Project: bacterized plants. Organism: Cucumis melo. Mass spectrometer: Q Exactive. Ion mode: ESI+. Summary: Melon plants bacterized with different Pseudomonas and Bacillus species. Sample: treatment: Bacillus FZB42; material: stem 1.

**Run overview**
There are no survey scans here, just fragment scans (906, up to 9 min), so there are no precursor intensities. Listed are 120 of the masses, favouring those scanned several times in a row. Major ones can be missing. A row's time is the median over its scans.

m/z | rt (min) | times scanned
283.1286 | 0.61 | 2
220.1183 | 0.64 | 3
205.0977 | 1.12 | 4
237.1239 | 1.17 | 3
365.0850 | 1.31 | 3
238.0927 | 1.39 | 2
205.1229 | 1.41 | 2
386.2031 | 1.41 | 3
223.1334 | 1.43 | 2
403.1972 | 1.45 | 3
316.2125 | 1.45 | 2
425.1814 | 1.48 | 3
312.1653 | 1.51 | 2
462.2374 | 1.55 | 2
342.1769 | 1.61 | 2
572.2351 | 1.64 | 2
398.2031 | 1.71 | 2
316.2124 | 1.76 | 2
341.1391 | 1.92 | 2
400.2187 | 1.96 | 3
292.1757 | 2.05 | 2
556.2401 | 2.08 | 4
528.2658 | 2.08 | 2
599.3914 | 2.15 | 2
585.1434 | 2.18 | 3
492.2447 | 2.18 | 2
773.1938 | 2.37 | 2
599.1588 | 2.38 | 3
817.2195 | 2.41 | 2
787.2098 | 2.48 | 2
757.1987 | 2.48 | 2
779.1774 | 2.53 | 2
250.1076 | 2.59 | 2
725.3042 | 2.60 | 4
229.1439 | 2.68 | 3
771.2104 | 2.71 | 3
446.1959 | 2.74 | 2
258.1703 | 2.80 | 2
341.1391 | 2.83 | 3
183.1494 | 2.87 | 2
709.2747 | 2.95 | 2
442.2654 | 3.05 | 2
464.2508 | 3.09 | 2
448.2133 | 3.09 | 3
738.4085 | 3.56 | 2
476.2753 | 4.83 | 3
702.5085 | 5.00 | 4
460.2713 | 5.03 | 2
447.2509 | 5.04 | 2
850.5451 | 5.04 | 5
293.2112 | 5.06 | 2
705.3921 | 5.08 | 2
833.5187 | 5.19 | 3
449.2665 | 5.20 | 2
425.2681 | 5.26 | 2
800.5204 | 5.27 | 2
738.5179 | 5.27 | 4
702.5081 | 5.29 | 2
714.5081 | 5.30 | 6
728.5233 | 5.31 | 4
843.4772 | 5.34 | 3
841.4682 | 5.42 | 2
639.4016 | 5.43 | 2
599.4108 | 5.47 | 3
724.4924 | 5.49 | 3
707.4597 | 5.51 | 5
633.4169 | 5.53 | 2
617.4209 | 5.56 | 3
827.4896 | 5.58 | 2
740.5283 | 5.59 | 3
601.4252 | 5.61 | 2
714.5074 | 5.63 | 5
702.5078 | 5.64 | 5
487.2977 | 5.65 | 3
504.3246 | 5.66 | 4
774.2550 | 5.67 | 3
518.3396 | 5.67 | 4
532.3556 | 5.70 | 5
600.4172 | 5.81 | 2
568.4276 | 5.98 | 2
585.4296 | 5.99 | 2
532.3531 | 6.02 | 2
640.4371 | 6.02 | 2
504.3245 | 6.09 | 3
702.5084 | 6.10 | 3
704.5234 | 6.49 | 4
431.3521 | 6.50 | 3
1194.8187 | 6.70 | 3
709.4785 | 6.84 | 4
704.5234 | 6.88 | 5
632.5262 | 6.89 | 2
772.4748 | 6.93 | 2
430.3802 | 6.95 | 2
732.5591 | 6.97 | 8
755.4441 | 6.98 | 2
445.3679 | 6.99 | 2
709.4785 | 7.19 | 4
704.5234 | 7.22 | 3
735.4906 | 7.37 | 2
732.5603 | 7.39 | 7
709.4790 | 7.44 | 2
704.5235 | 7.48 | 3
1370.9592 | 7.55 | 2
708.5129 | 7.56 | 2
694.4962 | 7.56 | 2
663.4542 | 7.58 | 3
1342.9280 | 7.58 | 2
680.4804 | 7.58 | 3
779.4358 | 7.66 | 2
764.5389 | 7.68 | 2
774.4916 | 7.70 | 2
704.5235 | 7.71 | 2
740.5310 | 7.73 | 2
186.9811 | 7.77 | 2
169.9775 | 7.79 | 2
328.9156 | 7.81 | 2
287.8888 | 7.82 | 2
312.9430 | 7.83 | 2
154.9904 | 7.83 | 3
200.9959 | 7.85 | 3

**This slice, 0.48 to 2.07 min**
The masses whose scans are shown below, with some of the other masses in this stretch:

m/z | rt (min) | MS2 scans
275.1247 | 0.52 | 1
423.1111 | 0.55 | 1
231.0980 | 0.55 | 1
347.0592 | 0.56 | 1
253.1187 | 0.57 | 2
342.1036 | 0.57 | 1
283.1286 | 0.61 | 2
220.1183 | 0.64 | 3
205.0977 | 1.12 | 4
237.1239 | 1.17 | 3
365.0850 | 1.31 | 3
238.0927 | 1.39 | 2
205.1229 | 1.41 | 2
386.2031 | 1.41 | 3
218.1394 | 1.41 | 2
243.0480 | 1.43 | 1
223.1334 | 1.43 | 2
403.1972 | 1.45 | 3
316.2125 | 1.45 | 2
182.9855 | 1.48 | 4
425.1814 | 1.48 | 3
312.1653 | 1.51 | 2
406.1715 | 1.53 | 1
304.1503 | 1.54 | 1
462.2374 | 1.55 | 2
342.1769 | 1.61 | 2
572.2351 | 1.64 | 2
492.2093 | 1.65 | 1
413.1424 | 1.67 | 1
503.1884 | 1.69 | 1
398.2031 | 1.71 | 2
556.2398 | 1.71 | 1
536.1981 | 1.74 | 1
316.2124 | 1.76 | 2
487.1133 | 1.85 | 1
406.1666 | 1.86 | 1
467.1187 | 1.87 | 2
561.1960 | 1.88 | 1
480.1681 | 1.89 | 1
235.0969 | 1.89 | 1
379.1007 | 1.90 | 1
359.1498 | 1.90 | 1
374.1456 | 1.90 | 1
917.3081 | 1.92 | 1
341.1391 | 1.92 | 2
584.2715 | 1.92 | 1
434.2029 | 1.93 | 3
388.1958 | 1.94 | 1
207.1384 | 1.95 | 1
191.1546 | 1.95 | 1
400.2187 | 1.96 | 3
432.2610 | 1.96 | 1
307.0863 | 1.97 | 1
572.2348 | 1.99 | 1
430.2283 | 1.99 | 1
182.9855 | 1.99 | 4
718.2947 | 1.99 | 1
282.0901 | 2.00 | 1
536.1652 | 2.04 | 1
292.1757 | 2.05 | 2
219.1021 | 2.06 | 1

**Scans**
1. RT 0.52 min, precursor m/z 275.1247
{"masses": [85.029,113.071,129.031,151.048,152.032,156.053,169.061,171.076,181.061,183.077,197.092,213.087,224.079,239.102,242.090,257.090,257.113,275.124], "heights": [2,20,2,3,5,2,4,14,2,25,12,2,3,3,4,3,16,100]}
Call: Ion C11H19N2O6+, likely [M+H]+ of C11H18N2O6; structure open. (p = 0.96).
Assigned peaks: 275.124 precursor; 257.113 C11H17N2O5+ (loss of H2O); 257.090 C11H15NO6+•; 242.090 C10H14N2O5+•; 239.102 C11H15N2O4+ (loss of 2 H2O); 224.079 C10H12N2O4+•; 213.087 C9H13N2O4+ (loss of C2H6O2); 197.092 C9H13N2O3+ (loss of C2H6O3); 183.077 C8H11N2O3+ (loss of C3H8O3); 181.061 C8H9N2O3+; 171.076 C7H11N2O3+; 169.061 C7H9N2O3+; 113.071 C5H9N2O+; 85.029 C4H5O2+

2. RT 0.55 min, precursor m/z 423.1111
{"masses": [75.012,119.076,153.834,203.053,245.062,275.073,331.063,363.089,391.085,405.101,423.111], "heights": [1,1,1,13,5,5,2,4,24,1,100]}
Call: Ion C14H24NaO13+, likely [M+Na]+ of C14H24O13; structure open. (p = 0.94).
Assigned peaks: 423.111 precursor; 405.101 C14H22NaO12+ (loss of H2O); 391.085 C13H20NaO12+ (loss of CH4O); 363.089 C12H20NaO11+ (loss of C2H4O2); 331.063 C11H16NaO10+ (loss of C3H8O3); 275.073 C9H16NaO8+; 203.053 C6H12NaO6+

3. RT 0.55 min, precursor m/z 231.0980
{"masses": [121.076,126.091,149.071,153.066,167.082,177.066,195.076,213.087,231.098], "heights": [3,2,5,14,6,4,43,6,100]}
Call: Ion C9H15N2O5+, likely [M+H]+ of C9H14N2O5; structure open. (p = 0.90).
Assigned peaks: 231.098 precursor; 213.087 C9H13N2O4+ (loss of H2O); 195.076 C9H11N2O3+ (loss of 2 H2O); 177.066 C9H9N2O2+ (loss of 3 H2O); 167.082 C8H11N2O2+ (loss of CH2O2 + H2O); 153.066 C7H9N2O2+ (loss of C2H6O3); 149.071 C8H9N2O+; 126.091 C7H12NO+; 121.076 C7H9N2+
Candidates for C9H14N2O5 [M+H]+, with the chance of each: CC(=O)c1ncc(C(O)C(O)C(O)CO)[nH]1, p=42%; OCc1cn2c(n1)C(O)C(O)C(O)C2CO, p=9%; none of these, p=49%

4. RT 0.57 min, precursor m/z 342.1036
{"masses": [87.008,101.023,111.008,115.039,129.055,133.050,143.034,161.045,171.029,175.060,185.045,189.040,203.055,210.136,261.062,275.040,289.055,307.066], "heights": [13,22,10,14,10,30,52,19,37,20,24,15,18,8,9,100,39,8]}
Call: Ion C11H20NO11+, likely [M+NH4]+ of C11H16O11; structure open. (p = 0.98).
Assigned peaks: 307.066 C11H15O10+ (loss of H2O + NH3); 289.055 C11H13O9+ (loss of 2 H2O + NH3); 275.040 C10H11O9+; 261.062 C10H13O8+; 203.055 C8H11O6+; 189.040 C7H9O6+; 185.045 C8H9O5+; 175.060 C7H11O5+; 171.029 C7H7O5+; 161.045 C6H9O5+; 143.034 C6H7O4+; 133.050 C5H9O4+; 129.055 C6H9O3+; 115.039 C5H7O3+; 111.008 C5H3O3+; 101.023 C4H5O3+; 87.008 C3H3O3+

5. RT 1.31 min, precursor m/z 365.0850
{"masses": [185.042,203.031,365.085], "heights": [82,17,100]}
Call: Ion formula C15H18NaO9+; adduct and structure open. (p = 0.93).
Assigned peaks: 365.085 precursor; 203.031 C9H8NaO4+; 185.042 C6H10NaO5+
Candidates for C15H18O9 [M+Na]+, with the chance of each: Caffeic acid 3-glucoside, O=C(O)C=Cc1ccc(O)c(OC2OC(CO)C(O)C(O)C2O)c1, p=21%; Glucocaffeic acid, O=C(O)C=Cc1ccc(OC2OC(CO)C(O)C(O)C2O)c(O)c1, p=5%; O=C(O)C(=Cc1ccc(O)cc1)OC1OC(CO)C(O)C(O)C1O, p=4%; none of these, p=70%

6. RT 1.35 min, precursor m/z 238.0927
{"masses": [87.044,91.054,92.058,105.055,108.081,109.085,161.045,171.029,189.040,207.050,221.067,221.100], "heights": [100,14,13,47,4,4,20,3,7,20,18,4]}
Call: Ion C8H16NO7+, likely [M+NH4]+ of C8H12O7; structure open. (p = 0.97).
Assigned peaks: 221.067 C8H13O7+ (loss of NH3); 207.050 C7H11O7+ (loss of CH5N); 189.040 C7H9O6+; 161.045 C6H9O5+ (loss of C2H7NO2); 105.055 C4H9O3+; 91.054 C7H7+; 87.044 C4H7O2+

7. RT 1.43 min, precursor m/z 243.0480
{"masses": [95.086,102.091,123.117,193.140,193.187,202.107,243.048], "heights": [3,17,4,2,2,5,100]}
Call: Elutes with scan 6, and the two masses fit one molecule, C8H12O7, as [M+NH4]+ there and [M+Na]+ here. So this ion is probably C8H12NaO7+.

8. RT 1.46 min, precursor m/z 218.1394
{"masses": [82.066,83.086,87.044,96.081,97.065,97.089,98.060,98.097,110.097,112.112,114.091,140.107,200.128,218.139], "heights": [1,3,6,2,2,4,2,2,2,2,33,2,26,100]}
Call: Ion formula C10H20NO4+; adduct and structure open. (p = 0.97).
Assigned peaks: 218.139 precursor; 200.128 C10H18NO3+ (loss of H2O); 140.107 C8H14NO+ (loss of C2H6O3); 114.091 C6H12NO+; 112.112 C7H14N+; 110.097 C7H12N+; 98.097 C6H12N+; 98.060 C5H8NO+; 97.065 C6H9O+; 96.081 C6H10N+; 87.044 C4H7O2+; 83.086 C6H11+

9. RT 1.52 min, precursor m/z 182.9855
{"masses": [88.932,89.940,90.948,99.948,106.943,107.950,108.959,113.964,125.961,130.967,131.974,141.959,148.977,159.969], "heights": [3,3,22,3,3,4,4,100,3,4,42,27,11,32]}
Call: Likely inorganic or metal-containing ion. (p = 0.80)

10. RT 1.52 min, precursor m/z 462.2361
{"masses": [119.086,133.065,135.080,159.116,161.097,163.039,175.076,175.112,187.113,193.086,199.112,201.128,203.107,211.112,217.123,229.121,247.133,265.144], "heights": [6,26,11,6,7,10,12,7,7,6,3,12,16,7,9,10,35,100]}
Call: Ion C21H36NO10+, likely [M+NH4]+ of C21H32O10; structure open. (p = 0.97). Class: Prenol lipids.
Assigned peaks: 265.144 C15H21O4+; 247.133 C15H19O3+; 217.123 C14H17O2+; 211.112 C15H15O+; 203.107 C13H15O2+; 201.128 C14H17O+; 193.086 C11H13O3+; 187.113 C13H15O+; 175.112 C12H15O+; 175.076 C11H11O2+; 163.039 C9H7O3+; 161.097 C11H13O+; 159.116 C12H15+; 135.080 C9H11O+; 133.065 C9H9O+; 119.086 C9H11+
Candidates for C21H32O10 [M+NH4]+, with the chance of each: dihydrophaseic acid 4-O-glucoside, CC(C=CC1(O)C2(C)COC1(C)CC(OC1OC(CO)C(O)C(O)C1O)C2)=CC(=O)O, p=27%; CC1C2(OC3OC(CO)C(O)C(O)C3O)CC34CC(=O)OC3(CC(O)C4C)C1(C)CO2, p=5%; none of these, p=68%

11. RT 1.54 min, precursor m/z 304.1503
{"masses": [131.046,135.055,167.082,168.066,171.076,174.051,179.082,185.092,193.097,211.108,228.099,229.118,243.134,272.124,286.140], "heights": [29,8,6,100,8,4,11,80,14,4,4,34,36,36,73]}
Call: Tentative composition C12H22N3O6+. (p = 0.67).
Assigned peaks: 286.140 C12H20N3O5+ (loss of H2O); 272.124 C11H18N3O5+ (loss of CH4O); 243.134 C11H19N2O4+ (loss of CH3NO2); 229.118 C10H17N2O4+ (loss of C2H5NO2); 193.097 C10H13N2O2+; 185.092 C8H13N2O3+; 179.082 C9H11N2O2+; 171.076 C7H11N2O3+; 168.066 C8H10NO3+; 167.082 C8H11N2O2+; 135.055 C7H7N2O+; 131.046 C4H7N2O3+

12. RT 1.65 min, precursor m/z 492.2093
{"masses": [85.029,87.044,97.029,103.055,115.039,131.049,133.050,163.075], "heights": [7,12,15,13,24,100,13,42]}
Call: Ion C21H34NO12+, likely [M+NH4]+ of C21H30O12; structure open. (p = 1.00).
Assigned peaks: 163.075 C10H11O2+; 133.050 C5H9O4+; 131.049 C9H7O+; 115.039 C5H7O3+; 103.055 C8H7+; 97.029 C5H5O2+; 87.044 C4H7O2+; 85.029 C4H5O2+
Candidates for C21H30O12 [M+NH4]+, with the chance of each: COc1cc(C=CCO)ccc1OC1OC(CO)C(O)C(OC2OCC(O)(CO)C2O)C1O, p=6%; COc1cc(C=CCOC2OC(COC3OCC(O)(CO)C3O)C(O)C(O)C2O)ccc1O, p=4%; COc1cc(C=CCO)ccc1OC1OC(COC2OCC(O)(CO)C2O)C(O)C(O)C1O, p=4%; none of these, p=86%

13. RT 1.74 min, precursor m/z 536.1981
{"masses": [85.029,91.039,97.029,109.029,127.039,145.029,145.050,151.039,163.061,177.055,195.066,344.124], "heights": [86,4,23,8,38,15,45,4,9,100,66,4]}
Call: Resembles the [M+NH4]+ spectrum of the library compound (C=CCc1ccc(OC2OC(COC3OC(CO)C(O)C(O)C3O)C(O)C(O)C2O)c(O)c1, m/z 492.2076); the precursor differs by +CO2. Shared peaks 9, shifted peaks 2. Ion C22H34NO14+, neutral C22H30O14. The formula is firmer than the structure.
Assigned peaks: 195.066 C10H11O4+; 177.055 C10H9O3+; 163.061 C6H11O5+; 145.050 C6H9O4+; 127.039 C6H7O3+; 109.029 C6H5O2+; 97.029 C5H5O2+; 91.039 C3H7O3+; 85.029 C4H5O2+

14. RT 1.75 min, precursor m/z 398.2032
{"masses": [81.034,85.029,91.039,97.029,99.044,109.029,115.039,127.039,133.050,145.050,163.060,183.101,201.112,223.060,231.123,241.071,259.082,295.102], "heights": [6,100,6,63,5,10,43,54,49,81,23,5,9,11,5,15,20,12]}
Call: Tentatively C=C(C)CCOC1OC(COC2OCC(O)C(O)C2O)C(O)C(O)C1O or a related isomer (C16H28O10, [M+NH4]+). (p = 0.52). Class: Fatty Acyls.
Assigned peaks: 295.102 C11H19O9+; 231.123 C11H19O5+; 201.112 C10H17O4+; 183.101 C10H15O3+; 163.060 C6H11O5+; 145.050 C6H9O4+; 133.050 C5H9O4+; 127.039 C6H7O3+; 115.039 C5H7O3+; 109.029 C6H5O2+; 99.044 C5H7O2+; 97.029 C5H5O2+; 91.039 C3H7O3+; 85.029 C4H5O2+; 81.034 C5H5O+
Candidates for C16H28O10 [M+NH4]+, with the chance of each: C=C(C)CCOC1OC(COC2OCC(O)C(O)C2O)C(O)C(O)C1O, p=8%; C=C(C)CCOC1OC(COC2OC(CO)C(O)C2O)C(O)C(O)C1O, p=5%; CCC=CCOC1OC(COC2OCC(O)C(O)C2O)C(O)C(O)C1O, p=5%; none of these, p=82%

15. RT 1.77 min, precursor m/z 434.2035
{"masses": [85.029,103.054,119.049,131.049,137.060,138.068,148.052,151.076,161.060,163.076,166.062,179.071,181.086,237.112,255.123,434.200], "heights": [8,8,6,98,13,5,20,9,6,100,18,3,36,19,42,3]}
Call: Tentatively COc1cc(C=CCO)ccc1OC(CO)COC1OC(CO)C(O)C(O)C1O or a related isomer (C19H28O10, [M+NH4]+). (p = 0.52).
Assigned peaks: 434.200 precursor; 255.123 C13H19O5+; 237.112 C13H17O4+; 181.086 C10H13O3+; 166.062 C9H10O3+•; 163.076 C10H11O2+; 161.060 C10H9O2+; 151.076 C9H11O2+; 148.052 C9H8O2+•; 137.060 C8H9O2+; 131.049 C9H7O+; 119.049 C8H7O+; 103.054 C8H7+; 85.029 C4H5O2+
Candidates for C19H28O10 [M+NH4]+, with the chance of each: COc1cc(C=CCO)ccc1OC(CO)COC1OC(CO)C(O)C(O)C1O, p=28%; COc1cc(C=CCOC(CO)COC2OC(CO)C(O)C(O)C2O)ccc1O, p=13%; none of these, p=59%

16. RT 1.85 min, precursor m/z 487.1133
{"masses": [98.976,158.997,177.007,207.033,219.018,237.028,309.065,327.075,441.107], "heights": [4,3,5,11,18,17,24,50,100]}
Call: Likely metal adduct ion. (p = 0.55)

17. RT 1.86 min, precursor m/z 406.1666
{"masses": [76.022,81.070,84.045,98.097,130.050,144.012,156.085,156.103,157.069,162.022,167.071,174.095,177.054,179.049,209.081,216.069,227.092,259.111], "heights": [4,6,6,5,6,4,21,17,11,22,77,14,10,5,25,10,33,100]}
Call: Ion C16H28N3O7S+, likely [M+H]+ of C16H27N3O7S; structure open. This scan alone may not settle the call. (p = 0.75).
Assigned peaks: 259.111 C11H19N2O3S+; 227.092 C11H15O5+; 216.069 C9H14NO3S+; 209.081 C11H13O4+; 177.054 C10H9O3+; 174.095 C8H16NOS+; 167.071 C9H11O3+; 162.022 C5H8NO3S+; 157.069 C8H13OS+; 156.103 C8H14NO2+; 156.085 C8H14NS+; 144.012 C5H6NO2S+; 130.050 C5H8NO3+; 98.097 C6H12N+; 84.045 C4H6NO+; 81.070 C6H9+; 76.022 C2H6NS+
Candidates for C16H27N3O7S [M+H]+, with the chance of each: CCCC(CC=O)SCC(NC(=O)CCC(N)C(=O)O)C(=O)NCC(=O)O, p=27%; none of these, p=73%

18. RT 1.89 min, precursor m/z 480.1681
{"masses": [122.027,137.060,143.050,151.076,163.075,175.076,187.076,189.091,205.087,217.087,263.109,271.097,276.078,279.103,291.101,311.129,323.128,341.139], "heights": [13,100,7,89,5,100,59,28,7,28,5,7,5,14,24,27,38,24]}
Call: Ion C23H30NO8S+, likely [M+H]+ of C23H29NO8S; structure open. (p = 0.90).
Assigned peaks: 341.139 C20H21O5+; 323.128 C20H19O4+; 311.129 C19H19O4+; 279.103 C18H15O3+; 271.097 C16H15O4+; 217.087 C13H13O3+; 205.087 C12H13O3+; 189.091 C12H13O2+; 187.076 C12H11O2+; 175.076 C11H11O2+; 163.075 C10H11O2+; 151.076 C9H11O2+; 143.050 C10H7O+; 137.060 C8H9O2+; 122.027 C3H8NO2S+
Candidates for C23H29NO8S [M+H]+, with the chance of each: COc1cc(C2OCC(C(SCC(N)C(=O)O)c3ccc(O)c(OC)c3)C2CO)ccc1O (in silico), p=16%; none of these, p=84%

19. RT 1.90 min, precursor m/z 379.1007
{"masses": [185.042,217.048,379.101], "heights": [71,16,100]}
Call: Ion C16H20NaO9+, likely [M+Na]+ of C16H20O9; structure open. (p = 0.84).
Assigned peaks: 379.101 precursor; 217.048 C10H10NaO4+; 185.042 C6H10NaO5+

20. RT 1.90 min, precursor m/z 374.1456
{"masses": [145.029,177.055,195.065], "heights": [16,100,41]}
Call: Elutes with scan 19, and the two masses fit one molecule, C16H20O9, as [M+Na]+ there and [M+NH4]+ here. Tentatively COc1cc(C=CC(=O)O)ccc1OC1OC(CO)C(O)C(O)C1O or a related isomer (C16H20O9, [M+NH4]+). (p = 0.61).
Assigned peaks: 195.065 C10H11O4+; 177.055 C10H9O3+; 145.029 C9H5O2+

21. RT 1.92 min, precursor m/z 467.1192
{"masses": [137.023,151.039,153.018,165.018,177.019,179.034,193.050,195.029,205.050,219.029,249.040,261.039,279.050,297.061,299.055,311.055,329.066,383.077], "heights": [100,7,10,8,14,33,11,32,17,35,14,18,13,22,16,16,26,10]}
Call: Ion C21H23O12+, likely [M+H]+ of C21H22O12; structure open. (p = 0.99).
Assigned peaks: 383.077 C20H15O8+; 329.066 C17H13O7+; 299.055 C16H11O6+; 297.061 C13H13O8+; 279.050 C13H11O7+; 261.039 C13H9O6+; 249.040 C12H9O6+; 219.029 C11H7O5+; 205.050 C11H9O4+; 195.029 C9H7O5+; 193.050 C10H9O4+; 179.034 C9H7O4+; 177.019 C9H5O4+; 165.018 C8H5O4+; 153.018 C7H5O4+; 151.039 C8H7O3+; 137.023 C7H5O3+

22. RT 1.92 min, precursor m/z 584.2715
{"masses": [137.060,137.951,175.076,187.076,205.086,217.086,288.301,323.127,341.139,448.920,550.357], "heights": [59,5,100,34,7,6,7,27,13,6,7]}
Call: Ion C28H42NO12+, likely [M+NH4]+ of C28H38O12; structure open. (p = 0.93). Class: Lignan glycosides.
Assigned peaks: 217.086 C13H13O3+; 205.086 C12H13O3+; 187.076 C12H11O2+; 175.076 C11H11O2+; 137.060 C8H9O2+

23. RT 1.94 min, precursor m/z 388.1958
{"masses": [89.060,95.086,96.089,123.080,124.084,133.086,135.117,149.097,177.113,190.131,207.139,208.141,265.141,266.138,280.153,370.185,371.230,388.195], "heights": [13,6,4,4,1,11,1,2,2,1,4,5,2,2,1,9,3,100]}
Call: Tentative composition C16H31NNaO8+. Another ion of the same compound would help confirm this. (p = 0.67).
Assigned peaks: 388.195 precursor; 370.185 C16H29NNaO7+ (loss of H2O); 280.153 C13H23NNaO4+; 266.138 C12H21NNaO4+; 265.141 C13H22NaO4+; 207.139 C13H19O2+; 177.113 C8H17O4+; 149.097 C10H13O+; 135.117 C10H15+; 133.086 C6H13O3+; 123.080 C8H11O+; 95.086 C7H11+; 89.060 C4H9O2+

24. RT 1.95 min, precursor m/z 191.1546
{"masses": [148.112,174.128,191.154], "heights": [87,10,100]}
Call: Ion C12H19N2+, likely [M+H]+ of C12H18N2; structure open. (p = 0.86).
Assigned peaks: 191.154 precursor; 174.128 C12H16N+ (loss of NH3); 148.112 C10H14N+ (loss of C2H5N)

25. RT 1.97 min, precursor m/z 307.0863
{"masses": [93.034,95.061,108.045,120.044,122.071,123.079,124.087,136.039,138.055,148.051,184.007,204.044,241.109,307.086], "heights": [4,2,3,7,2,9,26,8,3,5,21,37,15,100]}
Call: Likely Cc1cc(C)nc(NS(=O)(=O)c2ccc(NC=O)cc2)n1 (C13H14N4O3S, [M+H]+). (p = 0.73).
Assigned peaks: 307.086 precursor; 241.109 C13H13N4O+ (loss of H2O2S); 204.044 C6H10N3O3S+; 184.007 C7H6NO3S+ (*S(=O)(=O)c1ccc(NC=O)cc1); 148.051 C7H6N3O+; 138.055 C7H8NO2+; 136.039 C7H6NO2+; 124.087 C6H10N3+ (*Nc1nc(C)cc(C)n1); 123.079 C6H9N3+•; 122.071 C6H8N3+ (*Nc1nc(C)cc(C)n1); 120.044 C7H6NO+ (*c1ccc(NC=O)cc1); 108.045 C6H6NO+; 95.061 C5H7N2+; 93.034 C6H5O+
Candidates for C13H14N4O3S [M+H]+, with the chance of each: Cc1cc(C)nc(NS(=O)(=O)c2ccc(NC=O)cc2)n1, p=73%; none of these, p=27%

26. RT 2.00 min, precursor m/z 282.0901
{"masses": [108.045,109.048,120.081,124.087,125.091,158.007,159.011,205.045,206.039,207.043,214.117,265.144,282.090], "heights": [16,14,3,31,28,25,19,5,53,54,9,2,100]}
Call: Low-mass fragments fit 124.087 C6H10N3+, 108.045 C6H6NO+.

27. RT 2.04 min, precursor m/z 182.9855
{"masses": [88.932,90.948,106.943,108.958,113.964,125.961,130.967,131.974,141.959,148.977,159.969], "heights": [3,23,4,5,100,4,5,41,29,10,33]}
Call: Likely inorganic or metal-containing ion. (p = 0.80)

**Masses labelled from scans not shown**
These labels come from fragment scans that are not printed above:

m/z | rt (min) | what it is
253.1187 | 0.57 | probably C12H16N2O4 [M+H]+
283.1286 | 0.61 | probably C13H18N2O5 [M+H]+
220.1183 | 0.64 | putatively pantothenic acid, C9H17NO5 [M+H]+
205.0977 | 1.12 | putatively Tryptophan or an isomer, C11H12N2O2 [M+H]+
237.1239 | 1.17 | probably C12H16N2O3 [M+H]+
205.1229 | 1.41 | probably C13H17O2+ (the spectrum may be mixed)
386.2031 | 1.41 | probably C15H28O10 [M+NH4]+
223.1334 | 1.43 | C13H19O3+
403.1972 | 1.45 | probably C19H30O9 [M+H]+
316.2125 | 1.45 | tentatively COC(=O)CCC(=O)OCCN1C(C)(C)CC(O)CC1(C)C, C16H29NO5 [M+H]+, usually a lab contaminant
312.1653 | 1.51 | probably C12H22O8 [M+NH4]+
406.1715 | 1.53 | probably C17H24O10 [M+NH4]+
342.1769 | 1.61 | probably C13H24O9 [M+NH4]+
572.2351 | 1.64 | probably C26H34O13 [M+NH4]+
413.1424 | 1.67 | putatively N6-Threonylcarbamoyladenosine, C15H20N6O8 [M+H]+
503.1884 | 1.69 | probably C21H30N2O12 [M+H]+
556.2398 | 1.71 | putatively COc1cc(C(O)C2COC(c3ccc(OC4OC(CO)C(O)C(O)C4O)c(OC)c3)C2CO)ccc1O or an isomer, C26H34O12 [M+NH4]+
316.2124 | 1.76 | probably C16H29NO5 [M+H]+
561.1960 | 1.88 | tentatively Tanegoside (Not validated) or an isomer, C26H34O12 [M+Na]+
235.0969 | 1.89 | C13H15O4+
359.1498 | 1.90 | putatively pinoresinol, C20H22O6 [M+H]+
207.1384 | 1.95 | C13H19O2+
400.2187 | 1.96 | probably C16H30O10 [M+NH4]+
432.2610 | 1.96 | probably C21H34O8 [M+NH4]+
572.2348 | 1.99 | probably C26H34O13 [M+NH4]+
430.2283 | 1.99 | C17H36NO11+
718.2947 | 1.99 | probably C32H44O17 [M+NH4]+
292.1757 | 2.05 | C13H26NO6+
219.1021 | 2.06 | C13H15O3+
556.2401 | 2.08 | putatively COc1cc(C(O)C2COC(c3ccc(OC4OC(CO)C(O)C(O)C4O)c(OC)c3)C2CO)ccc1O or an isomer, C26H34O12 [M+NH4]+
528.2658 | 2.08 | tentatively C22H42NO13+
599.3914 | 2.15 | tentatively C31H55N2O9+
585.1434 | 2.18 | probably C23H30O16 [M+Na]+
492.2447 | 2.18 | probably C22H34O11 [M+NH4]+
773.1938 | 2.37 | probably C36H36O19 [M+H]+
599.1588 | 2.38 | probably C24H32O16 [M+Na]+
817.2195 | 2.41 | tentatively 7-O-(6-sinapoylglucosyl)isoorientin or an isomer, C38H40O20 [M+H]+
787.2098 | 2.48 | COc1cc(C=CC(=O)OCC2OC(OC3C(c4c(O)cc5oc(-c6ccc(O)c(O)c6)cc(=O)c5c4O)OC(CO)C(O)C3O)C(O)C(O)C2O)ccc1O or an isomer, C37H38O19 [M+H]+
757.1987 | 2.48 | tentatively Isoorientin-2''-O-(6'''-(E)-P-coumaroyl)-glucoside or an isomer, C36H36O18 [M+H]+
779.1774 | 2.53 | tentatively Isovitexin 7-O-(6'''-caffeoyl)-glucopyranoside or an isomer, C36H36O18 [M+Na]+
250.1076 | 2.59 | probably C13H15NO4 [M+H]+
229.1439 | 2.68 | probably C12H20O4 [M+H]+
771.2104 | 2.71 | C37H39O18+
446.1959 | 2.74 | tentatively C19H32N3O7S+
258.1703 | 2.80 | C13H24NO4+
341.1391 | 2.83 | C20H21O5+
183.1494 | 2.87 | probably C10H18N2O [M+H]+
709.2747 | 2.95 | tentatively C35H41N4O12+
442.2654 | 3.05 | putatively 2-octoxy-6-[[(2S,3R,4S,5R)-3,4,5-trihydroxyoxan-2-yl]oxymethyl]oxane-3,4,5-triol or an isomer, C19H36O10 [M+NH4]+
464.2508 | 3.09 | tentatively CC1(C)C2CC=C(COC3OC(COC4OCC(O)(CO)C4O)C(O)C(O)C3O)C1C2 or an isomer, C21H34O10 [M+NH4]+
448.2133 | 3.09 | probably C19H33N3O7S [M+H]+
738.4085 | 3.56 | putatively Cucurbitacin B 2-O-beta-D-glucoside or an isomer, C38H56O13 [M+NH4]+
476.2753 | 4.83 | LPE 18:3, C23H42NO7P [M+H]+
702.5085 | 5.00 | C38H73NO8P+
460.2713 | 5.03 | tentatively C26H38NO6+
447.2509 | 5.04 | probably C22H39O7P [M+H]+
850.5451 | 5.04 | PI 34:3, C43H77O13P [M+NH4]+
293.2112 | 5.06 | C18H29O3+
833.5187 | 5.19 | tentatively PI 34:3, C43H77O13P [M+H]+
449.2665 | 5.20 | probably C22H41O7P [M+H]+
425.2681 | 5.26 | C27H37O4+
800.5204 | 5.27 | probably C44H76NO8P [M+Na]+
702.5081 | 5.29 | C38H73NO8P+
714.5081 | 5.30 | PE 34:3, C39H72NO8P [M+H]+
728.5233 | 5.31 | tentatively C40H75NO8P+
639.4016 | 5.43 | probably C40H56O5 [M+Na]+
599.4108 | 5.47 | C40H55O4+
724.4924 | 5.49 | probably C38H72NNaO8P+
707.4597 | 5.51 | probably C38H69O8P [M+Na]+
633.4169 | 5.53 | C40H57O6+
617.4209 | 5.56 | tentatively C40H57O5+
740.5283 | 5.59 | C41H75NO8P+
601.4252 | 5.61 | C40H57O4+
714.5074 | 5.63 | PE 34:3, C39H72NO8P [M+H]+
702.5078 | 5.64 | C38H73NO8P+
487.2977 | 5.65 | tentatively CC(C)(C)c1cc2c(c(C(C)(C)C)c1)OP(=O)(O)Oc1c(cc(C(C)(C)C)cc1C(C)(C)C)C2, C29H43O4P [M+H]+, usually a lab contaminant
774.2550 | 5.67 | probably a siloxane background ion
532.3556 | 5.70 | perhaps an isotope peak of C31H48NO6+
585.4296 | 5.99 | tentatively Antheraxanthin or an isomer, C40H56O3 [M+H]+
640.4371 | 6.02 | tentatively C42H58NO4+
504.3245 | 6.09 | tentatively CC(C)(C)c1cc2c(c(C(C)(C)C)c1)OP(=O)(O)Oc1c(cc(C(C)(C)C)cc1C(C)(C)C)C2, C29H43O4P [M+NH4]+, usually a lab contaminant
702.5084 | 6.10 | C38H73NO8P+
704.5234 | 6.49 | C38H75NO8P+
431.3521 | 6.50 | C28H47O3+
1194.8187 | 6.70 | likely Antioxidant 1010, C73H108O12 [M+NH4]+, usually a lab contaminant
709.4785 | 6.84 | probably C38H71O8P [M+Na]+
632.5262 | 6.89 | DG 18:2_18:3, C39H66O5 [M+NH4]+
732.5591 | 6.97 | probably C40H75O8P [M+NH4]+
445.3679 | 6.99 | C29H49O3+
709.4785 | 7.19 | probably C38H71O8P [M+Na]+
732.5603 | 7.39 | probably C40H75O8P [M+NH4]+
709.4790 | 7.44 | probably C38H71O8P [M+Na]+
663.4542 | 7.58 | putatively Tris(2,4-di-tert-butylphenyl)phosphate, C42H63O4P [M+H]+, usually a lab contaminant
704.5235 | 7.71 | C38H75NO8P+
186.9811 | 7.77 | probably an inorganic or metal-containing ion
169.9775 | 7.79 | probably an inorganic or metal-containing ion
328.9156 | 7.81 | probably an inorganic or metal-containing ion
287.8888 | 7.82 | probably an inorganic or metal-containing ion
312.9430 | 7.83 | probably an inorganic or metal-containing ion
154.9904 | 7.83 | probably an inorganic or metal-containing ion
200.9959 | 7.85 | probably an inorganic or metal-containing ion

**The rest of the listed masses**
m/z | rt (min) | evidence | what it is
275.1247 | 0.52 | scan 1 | probably C11H18N2O6 [M+H]+
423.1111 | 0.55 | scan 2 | probably C14H24O13 [M+Na]+
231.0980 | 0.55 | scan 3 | probably C9H14N2O5 [M+H]+
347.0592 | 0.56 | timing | probably [M+Na]+ of the molecule that gives 342.1036 (C11H16O11)
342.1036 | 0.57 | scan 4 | probably C11H16O11 [M+NH4]+
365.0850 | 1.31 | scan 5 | C15H18NaO9+
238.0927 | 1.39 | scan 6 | probably C8H12O7 [M+NH4]+
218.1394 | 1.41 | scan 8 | C10H20NO4+
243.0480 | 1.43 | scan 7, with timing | probably [M+Na]+ of the molecule that gives 238.0927 (C8H12O7)
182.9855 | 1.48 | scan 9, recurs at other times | probably an inorganic or metal-containing ion (perhaps background, or a peak's tail)
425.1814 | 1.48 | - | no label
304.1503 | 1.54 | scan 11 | tentatively C12H22N3O6+
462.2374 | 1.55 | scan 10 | probably C21H32O10 [M+NH4]+
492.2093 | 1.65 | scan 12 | probably C21H30O12 [M+NH4]+
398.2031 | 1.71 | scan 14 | tentatively C=C(C)CCOC1OC(COC2OCC(O)C(O)C2O)C(O)C(O)C1O or an isomer, C16H28O10 [M+NH4]+
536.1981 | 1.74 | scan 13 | probably C22H30O14 [M+NH4]+
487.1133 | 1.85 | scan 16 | probably a metal adduct ion
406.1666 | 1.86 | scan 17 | probably C16H27N3O7S [M+H]+
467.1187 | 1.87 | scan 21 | probably C21H22O12 [M+H]+
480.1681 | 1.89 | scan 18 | probably C23H29NO8S [M+H]+
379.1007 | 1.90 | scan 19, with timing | probably [M+Na]+ of the molecule that gives 374.1456 (tentatively COc1cc(C=CC(=O)O)ccc1OC1OC(CO)C(O)C(O)C1O or an isomer)
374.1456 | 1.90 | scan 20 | tentatively COc1cc(C=CC(=O)O)ccc1OC1OC(CO)C(O)C(O)C1O or an isomer, C16H20O9 [M+NH4]+
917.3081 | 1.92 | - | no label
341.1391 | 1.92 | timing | probably [M+H-H2O]+ of the molecule that gives 359.1498 (putatively pinoresinol)
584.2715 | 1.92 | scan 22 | probably C28H38O12 [M+NH4]+
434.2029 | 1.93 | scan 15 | tentatively COc1cc(C=CCO)ccc1OC(CO)COC1OC(CO)C(O)C(O)C1O or an isomer, C19H28O10 [M+NH4]+
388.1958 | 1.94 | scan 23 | tentatively C16H31NNaO8+
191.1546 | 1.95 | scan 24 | probably C12H18N2 [M+H]+
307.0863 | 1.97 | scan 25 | likely Cc1cc(C)nc(NS(=O)(=O)c2ccc(NC=O)cc2)n1, C13H14N4O3S [M+H]+
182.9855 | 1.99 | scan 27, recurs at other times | probably an inorganic or metal-containing ion (perhaps background, or a peak's tail)
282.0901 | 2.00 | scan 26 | no label
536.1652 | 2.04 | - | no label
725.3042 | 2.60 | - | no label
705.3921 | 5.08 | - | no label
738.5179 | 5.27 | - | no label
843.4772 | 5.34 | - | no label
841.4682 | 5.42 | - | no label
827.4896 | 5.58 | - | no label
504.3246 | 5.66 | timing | probably [M+NH4]+ of the molecule that gives 487.2977 (C29H43O4P), usually a lab contaminant
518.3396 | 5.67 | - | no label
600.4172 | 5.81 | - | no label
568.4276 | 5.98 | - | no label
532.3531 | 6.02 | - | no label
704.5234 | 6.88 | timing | probably [M+NH4]+ of the molecule that gives 709.4785 (C38H71O8P)
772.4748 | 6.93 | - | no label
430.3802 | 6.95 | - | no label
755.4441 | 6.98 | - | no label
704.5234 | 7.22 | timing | probably [M+NH4]+ of the molecule that gives 709.4785 (C38H71O8P)
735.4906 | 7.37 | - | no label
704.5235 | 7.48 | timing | probably [M+NH4]+ of the molecule that gives 709.4790 (C38H71O8P)
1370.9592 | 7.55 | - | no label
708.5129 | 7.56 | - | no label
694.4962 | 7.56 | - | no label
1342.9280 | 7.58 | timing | probably [2M+NH4]+ of the molecule that gives 663.4542 (putatively Tris(2,4-di-tert-butylphenyl)phosphate), usually a lab contaminant
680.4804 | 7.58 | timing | probably [M+NH4]+ of the molecule that gives 663.4542 (putatively Tris(2,4-di-tert-butylphenyl)phosphate), usually a lab contaminant
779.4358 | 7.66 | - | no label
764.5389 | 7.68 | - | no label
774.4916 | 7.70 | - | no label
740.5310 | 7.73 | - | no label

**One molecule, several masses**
- At 0.57 min, 2 masses probably come from one molecule, C11H16O11: 342.1036 [M+NH4]+ and 347.0592 [M+Na]+.
- At 1.39 min, 2 masses probably come from one molecule, C8H12O7: 238.0927 [M+NH4]+ and 243.0480 [M+Na]+.
- At 1.90 min, 2 masses probably come from one molecule, putatively pinoresinol (C20H22O6): 359.1498 [M+H]+ and 341.1391 [M+H-H2O]+.
- At 1.90 min, 2 masses probably come from one molecule, tentatively COc1cc(C=CC(=O)O)ccc1OC1OC(CO)C(O)C(O)C1O or an isomer (C16H20O9): 374.1456 [M+NH4]+ and 379.1007 [M+Na]+.
- At 5.65 min, 2 masses probably come from one molecule, tentatively CC(C)(C)c1cc2c(c(C(C)(C)C)c1)OP(=O)(O)Oc1c(cc(C(C)(C)C)cc1C(C)(C)C)C2 (C29H43O4P), usually a lab contaminant: 487.2977 [M+H]+ and 504.3246 [M+NH4]+.
- At 6.84 min, 2 masses probably come from one molecule, C38H71O8P: 709.4785 [M+Na]+ and 704.5234 [M+NH4]+.
- At 7.19 min, 2 masses probably come from one molecule, C38H71O8P: 709.4785 [M+Na]+ and 704.5234 [M+NH4]+.
- At 7.44 min, 2 masses probably come from one molecule, C38H71O8P: 709.4790 [M+Na]+ and 704.5235 [M+NH4]+.
- At 7.58 min, 3 masses probably come from one molecule, putatively Tris(2,4-di-tert-butylphenyl)phosphate (C42H63O4P), usually a lab contaminant: 663.4542 [M+H]+, 680.4804 [M+NH4]+ and 1342.9280 [2M+NH4]+.